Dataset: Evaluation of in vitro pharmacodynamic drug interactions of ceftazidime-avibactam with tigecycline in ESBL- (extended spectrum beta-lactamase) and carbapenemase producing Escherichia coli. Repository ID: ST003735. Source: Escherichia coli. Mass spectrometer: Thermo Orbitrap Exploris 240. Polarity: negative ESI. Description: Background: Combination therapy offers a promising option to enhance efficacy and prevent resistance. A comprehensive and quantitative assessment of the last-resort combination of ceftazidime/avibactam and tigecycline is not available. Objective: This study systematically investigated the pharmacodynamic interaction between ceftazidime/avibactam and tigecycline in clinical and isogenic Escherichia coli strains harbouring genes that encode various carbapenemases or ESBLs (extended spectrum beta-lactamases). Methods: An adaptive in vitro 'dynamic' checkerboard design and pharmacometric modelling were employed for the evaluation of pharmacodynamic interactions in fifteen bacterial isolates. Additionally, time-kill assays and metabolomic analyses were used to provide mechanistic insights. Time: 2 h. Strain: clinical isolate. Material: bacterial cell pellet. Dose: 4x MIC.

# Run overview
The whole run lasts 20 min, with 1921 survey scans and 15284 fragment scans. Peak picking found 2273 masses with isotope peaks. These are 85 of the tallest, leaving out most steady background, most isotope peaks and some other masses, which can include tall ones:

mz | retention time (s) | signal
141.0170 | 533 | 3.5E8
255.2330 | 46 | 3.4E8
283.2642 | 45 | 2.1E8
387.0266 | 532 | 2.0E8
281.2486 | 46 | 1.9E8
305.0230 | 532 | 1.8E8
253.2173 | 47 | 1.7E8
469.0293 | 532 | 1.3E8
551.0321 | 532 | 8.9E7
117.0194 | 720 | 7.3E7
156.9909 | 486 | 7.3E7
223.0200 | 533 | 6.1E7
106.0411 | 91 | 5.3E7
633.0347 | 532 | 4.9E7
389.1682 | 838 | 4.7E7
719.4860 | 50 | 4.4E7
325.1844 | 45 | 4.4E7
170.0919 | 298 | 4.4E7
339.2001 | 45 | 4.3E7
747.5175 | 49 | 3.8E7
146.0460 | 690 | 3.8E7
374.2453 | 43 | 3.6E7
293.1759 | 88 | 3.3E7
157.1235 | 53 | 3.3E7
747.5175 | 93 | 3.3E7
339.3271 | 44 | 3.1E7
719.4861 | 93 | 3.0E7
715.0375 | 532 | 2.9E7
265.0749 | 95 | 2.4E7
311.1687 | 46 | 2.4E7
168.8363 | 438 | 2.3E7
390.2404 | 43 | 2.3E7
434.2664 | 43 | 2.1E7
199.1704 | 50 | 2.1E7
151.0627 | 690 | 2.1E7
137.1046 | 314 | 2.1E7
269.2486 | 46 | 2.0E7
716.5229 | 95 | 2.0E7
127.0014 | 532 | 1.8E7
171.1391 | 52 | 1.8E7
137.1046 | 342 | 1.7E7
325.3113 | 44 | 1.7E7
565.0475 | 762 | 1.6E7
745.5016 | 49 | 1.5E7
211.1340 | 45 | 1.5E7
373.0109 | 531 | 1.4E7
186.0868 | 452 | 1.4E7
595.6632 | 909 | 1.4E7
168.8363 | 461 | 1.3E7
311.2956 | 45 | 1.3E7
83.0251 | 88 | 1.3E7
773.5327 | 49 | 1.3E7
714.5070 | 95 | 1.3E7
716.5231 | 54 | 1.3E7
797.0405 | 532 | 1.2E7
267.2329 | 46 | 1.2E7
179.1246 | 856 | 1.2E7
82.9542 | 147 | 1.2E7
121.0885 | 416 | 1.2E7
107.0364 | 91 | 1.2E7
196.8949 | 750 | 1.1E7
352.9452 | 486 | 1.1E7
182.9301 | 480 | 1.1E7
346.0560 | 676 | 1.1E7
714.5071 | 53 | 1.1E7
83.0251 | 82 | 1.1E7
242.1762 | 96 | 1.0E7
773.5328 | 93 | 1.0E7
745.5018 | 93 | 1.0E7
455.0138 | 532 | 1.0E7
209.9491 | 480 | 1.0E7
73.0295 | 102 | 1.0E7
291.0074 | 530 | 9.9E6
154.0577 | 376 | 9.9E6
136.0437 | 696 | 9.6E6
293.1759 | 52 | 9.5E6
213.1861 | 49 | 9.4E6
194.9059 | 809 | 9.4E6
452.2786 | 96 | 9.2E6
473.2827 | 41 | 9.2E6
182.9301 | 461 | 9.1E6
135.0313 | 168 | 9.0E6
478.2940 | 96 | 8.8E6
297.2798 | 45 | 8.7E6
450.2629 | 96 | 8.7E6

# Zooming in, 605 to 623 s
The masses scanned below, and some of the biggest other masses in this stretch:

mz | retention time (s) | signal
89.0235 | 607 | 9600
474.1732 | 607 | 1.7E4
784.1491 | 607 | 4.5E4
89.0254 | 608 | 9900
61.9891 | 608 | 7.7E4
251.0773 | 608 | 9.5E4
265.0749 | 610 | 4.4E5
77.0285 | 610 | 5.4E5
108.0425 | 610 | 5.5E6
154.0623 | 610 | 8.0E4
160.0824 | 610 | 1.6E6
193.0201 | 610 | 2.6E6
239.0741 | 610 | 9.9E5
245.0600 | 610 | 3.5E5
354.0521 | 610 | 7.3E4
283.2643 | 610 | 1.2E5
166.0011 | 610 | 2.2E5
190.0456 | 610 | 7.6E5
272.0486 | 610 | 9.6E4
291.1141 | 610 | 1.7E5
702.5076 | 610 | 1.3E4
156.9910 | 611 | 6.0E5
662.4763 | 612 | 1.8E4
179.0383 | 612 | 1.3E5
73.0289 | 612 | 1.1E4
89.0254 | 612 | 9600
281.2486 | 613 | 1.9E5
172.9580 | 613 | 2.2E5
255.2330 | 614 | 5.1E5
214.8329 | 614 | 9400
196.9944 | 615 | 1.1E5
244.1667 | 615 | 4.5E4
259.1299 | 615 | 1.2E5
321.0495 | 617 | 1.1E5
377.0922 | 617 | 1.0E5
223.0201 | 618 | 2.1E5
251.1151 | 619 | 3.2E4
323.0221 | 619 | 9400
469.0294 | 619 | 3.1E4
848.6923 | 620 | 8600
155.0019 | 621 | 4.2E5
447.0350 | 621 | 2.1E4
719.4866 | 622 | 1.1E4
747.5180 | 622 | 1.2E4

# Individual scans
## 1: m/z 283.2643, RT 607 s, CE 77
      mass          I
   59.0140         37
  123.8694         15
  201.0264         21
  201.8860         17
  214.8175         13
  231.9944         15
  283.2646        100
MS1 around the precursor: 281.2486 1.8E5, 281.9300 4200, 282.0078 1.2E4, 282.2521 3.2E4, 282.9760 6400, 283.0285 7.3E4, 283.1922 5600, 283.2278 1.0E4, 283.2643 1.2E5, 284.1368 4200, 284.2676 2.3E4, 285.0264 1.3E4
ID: Ion C18H35O2-, likely [M-H]- of C18H36O2; structure open.

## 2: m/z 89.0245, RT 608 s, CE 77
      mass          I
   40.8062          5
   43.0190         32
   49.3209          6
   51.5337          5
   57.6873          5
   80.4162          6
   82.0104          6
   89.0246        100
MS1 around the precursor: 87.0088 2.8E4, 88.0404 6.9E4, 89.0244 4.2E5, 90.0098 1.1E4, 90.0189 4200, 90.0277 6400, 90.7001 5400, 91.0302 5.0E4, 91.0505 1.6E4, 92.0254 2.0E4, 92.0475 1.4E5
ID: Composition C3H5O3-; not identified further. This scan alone may not settle the call.

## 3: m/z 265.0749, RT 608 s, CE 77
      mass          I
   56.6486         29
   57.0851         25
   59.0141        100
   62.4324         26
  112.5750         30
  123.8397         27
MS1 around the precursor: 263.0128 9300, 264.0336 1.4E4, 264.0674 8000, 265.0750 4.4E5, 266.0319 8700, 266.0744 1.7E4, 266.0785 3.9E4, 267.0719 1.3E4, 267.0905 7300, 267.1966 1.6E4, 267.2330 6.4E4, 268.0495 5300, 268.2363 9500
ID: Best ion formula, uncertain: C10H17O6S-. Some main peaks are unassigned, so the spectrum may be mixed.

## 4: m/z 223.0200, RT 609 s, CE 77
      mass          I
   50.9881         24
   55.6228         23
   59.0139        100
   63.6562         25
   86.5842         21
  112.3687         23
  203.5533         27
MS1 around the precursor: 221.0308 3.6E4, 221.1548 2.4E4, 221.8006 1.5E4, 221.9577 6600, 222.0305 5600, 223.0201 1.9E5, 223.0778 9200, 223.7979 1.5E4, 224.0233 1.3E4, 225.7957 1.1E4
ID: Reads as salt cluster ion (C6H9O6Na2-). This scan alone may not settle the call. Confidence 0.95.

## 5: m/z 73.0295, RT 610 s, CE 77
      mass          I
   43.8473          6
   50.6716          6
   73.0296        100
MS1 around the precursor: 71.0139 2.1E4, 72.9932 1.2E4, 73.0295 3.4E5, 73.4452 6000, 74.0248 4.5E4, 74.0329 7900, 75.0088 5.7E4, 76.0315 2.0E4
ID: Best ion formula, uncertain: C3H5O2-. This scan alone may not settle the call.

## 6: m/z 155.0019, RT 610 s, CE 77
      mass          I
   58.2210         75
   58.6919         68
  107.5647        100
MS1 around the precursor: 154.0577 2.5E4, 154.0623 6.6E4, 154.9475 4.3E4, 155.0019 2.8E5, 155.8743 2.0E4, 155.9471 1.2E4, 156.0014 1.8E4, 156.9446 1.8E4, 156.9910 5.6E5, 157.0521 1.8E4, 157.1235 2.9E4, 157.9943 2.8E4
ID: Best ion formula, uncertain: C3H7O5S-. This scan alone may not settle the call.

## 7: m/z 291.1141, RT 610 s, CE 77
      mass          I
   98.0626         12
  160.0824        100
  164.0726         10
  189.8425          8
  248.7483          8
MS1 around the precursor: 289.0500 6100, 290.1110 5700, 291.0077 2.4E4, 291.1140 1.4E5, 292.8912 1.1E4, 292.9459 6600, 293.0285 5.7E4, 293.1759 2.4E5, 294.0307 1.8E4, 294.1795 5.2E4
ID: Best ion formula, uncertain: C18H15N2O2-. Some main peaks are unassigned, so the spectrum may be mixed.

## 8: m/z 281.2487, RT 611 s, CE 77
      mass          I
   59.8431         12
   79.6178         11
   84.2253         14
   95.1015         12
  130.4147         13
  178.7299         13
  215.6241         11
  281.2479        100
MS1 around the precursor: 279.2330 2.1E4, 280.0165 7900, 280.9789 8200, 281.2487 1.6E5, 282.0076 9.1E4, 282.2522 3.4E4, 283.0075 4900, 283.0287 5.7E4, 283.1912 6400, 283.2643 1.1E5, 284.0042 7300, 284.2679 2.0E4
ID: Best ion formula, uncertain: C18H33O2-. This scan alone may not settle the call.

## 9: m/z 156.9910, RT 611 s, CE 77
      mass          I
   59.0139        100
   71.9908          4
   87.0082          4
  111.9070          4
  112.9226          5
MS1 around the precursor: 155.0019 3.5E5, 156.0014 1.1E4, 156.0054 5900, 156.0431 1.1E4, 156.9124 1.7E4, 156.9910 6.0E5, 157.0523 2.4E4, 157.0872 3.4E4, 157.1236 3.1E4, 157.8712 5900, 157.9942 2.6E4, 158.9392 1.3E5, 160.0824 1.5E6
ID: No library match. No confident formula. Precursor loses H3PO4 to 59.0139.

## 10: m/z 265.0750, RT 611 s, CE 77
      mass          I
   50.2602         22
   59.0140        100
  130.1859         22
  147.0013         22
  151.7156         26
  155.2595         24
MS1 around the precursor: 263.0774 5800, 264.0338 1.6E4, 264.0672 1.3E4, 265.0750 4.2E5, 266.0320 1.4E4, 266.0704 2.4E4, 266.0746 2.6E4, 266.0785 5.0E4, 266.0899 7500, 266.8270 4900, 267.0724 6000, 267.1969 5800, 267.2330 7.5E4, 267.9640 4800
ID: Composition C10H17O6S-; not identified further. This scan alone may not settle the call. Some main peaks are unassigned, so the spectrum may be mixed.

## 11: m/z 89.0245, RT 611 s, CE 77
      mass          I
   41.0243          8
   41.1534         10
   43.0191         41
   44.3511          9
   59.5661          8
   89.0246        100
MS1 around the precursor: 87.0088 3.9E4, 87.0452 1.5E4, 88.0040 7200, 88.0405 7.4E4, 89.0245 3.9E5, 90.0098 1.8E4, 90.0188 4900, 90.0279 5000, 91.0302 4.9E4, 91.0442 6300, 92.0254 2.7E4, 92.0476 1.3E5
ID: Composition C3H5O3-; not identified further. This scan alone may not settle the call. Confidence 0.98.
Assigned peaks: 89.0246 precursor; 43.0191 C2H3O-

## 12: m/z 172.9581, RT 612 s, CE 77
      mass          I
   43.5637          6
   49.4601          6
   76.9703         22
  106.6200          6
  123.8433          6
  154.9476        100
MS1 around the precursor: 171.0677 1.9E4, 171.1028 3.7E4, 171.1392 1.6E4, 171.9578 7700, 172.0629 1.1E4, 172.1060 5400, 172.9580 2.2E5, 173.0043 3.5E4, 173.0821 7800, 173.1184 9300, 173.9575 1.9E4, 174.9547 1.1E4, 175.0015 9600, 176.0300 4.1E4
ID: Composition C2H5O5S2-; not identified further. This scan alone may not settle the call. Confidence 0.92.
Assigned peaks: 154.9476 C2H3O4S2-; 76.9703 CHO2S-

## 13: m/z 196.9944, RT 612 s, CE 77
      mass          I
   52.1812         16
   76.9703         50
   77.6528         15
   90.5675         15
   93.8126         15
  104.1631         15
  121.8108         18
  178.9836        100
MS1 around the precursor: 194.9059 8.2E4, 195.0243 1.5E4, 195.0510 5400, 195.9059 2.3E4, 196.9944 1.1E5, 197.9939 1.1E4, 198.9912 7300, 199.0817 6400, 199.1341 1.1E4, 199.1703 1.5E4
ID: Likely inorganic or metal-containing ion. This scan alone may not settle the call. Confidence 0.78.

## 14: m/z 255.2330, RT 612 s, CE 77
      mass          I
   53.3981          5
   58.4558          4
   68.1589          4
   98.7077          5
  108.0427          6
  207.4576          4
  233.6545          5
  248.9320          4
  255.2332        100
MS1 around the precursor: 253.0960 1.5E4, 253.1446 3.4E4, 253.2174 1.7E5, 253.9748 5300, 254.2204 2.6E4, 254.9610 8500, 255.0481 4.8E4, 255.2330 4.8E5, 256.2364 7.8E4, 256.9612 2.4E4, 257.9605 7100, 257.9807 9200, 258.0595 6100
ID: Composition C16H31O2-; not identified further. This scan alone may not settle the call.

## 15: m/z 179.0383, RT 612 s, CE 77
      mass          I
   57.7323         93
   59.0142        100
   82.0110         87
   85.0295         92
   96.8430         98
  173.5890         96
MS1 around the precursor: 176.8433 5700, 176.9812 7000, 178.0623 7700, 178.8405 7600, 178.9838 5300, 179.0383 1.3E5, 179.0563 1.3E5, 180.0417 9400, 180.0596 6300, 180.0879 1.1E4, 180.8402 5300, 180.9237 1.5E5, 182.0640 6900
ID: Ion C6H11O4S-, likely [M-H]- of C6H12O4S; structure open. Some main peaks are unassigned, so the spectrum may be mixed. The spectrum may be mixed.

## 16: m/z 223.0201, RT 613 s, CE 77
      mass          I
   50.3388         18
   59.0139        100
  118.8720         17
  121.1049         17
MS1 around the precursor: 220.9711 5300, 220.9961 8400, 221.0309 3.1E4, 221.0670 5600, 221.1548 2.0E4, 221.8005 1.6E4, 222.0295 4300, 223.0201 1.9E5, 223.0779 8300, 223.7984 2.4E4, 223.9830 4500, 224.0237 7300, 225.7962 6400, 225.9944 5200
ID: Reads as salt cluster ion (C6H9O6Na2-). This scan alone may not settle the call. Confidence 0.95.

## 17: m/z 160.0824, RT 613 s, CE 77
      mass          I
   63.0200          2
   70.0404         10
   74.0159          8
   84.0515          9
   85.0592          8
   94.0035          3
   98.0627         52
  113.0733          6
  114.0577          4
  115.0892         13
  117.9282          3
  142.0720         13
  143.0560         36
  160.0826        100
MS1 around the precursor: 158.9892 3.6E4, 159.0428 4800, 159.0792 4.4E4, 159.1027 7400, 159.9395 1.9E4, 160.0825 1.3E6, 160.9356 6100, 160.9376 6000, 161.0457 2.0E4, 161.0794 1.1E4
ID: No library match. No confident formula. Precursor loses NH3 to 143.0560, H2O to 142.0720.

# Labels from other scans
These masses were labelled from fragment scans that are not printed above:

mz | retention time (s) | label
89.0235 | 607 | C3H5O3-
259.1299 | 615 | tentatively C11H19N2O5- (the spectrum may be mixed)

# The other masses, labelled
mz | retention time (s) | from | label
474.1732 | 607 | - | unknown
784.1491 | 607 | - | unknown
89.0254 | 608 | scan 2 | probably C3H5O3-
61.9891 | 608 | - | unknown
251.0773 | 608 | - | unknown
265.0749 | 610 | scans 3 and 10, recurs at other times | tentatively C10H17O6S- (the spectrum may be mixed) (perhaps background, or a peak's tail)
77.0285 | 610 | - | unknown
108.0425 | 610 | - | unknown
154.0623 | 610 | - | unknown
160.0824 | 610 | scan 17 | unknown
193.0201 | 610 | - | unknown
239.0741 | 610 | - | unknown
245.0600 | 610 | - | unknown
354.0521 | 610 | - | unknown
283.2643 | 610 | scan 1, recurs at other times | probably C18H36O2 [M-H]- (perhaps background, or a peak's tail)
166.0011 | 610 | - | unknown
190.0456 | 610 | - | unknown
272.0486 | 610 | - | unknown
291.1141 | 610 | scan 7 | tentatively C18H15N2O2- (the spectrum may be mixed)
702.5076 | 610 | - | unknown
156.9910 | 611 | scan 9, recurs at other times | unknown (perhaps background, or a peak's tail)
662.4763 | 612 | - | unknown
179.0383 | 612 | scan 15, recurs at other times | probably C6H12O4S [M-H]- (the spectrum may be mixed) (perhaps background, or a peak's tail)
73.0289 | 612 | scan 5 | tentatively C3H5O2-
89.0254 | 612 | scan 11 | probably C3H5O3-
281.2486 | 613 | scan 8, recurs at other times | tentatively C18H33O2- (perhaps background, or a peak's tail)
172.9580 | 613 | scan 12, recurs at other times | probably C2H5O5S2- (perhaps background, or a peak's tail)
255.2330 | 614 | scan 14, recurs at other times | probably C16H31O2- (perhaps background, or a peak's tail)
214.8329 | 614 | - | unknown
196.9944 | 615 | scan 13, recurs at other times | probably an inorganic or metal-containing ion (perhaps background, or a peak's tail)
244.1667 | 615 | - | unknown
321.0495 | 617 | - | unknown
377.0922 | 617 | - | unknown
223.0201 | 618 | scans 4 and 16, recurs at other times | probably a salt cluster ion (perhaps background, or a peak's tail)
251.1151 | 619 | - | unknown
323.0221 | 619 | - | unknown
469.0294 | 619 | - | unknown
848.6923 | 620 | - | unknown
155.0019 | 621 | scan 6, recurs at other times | tentatively C3H7O5S- (perhaps background, or a peak's tail)
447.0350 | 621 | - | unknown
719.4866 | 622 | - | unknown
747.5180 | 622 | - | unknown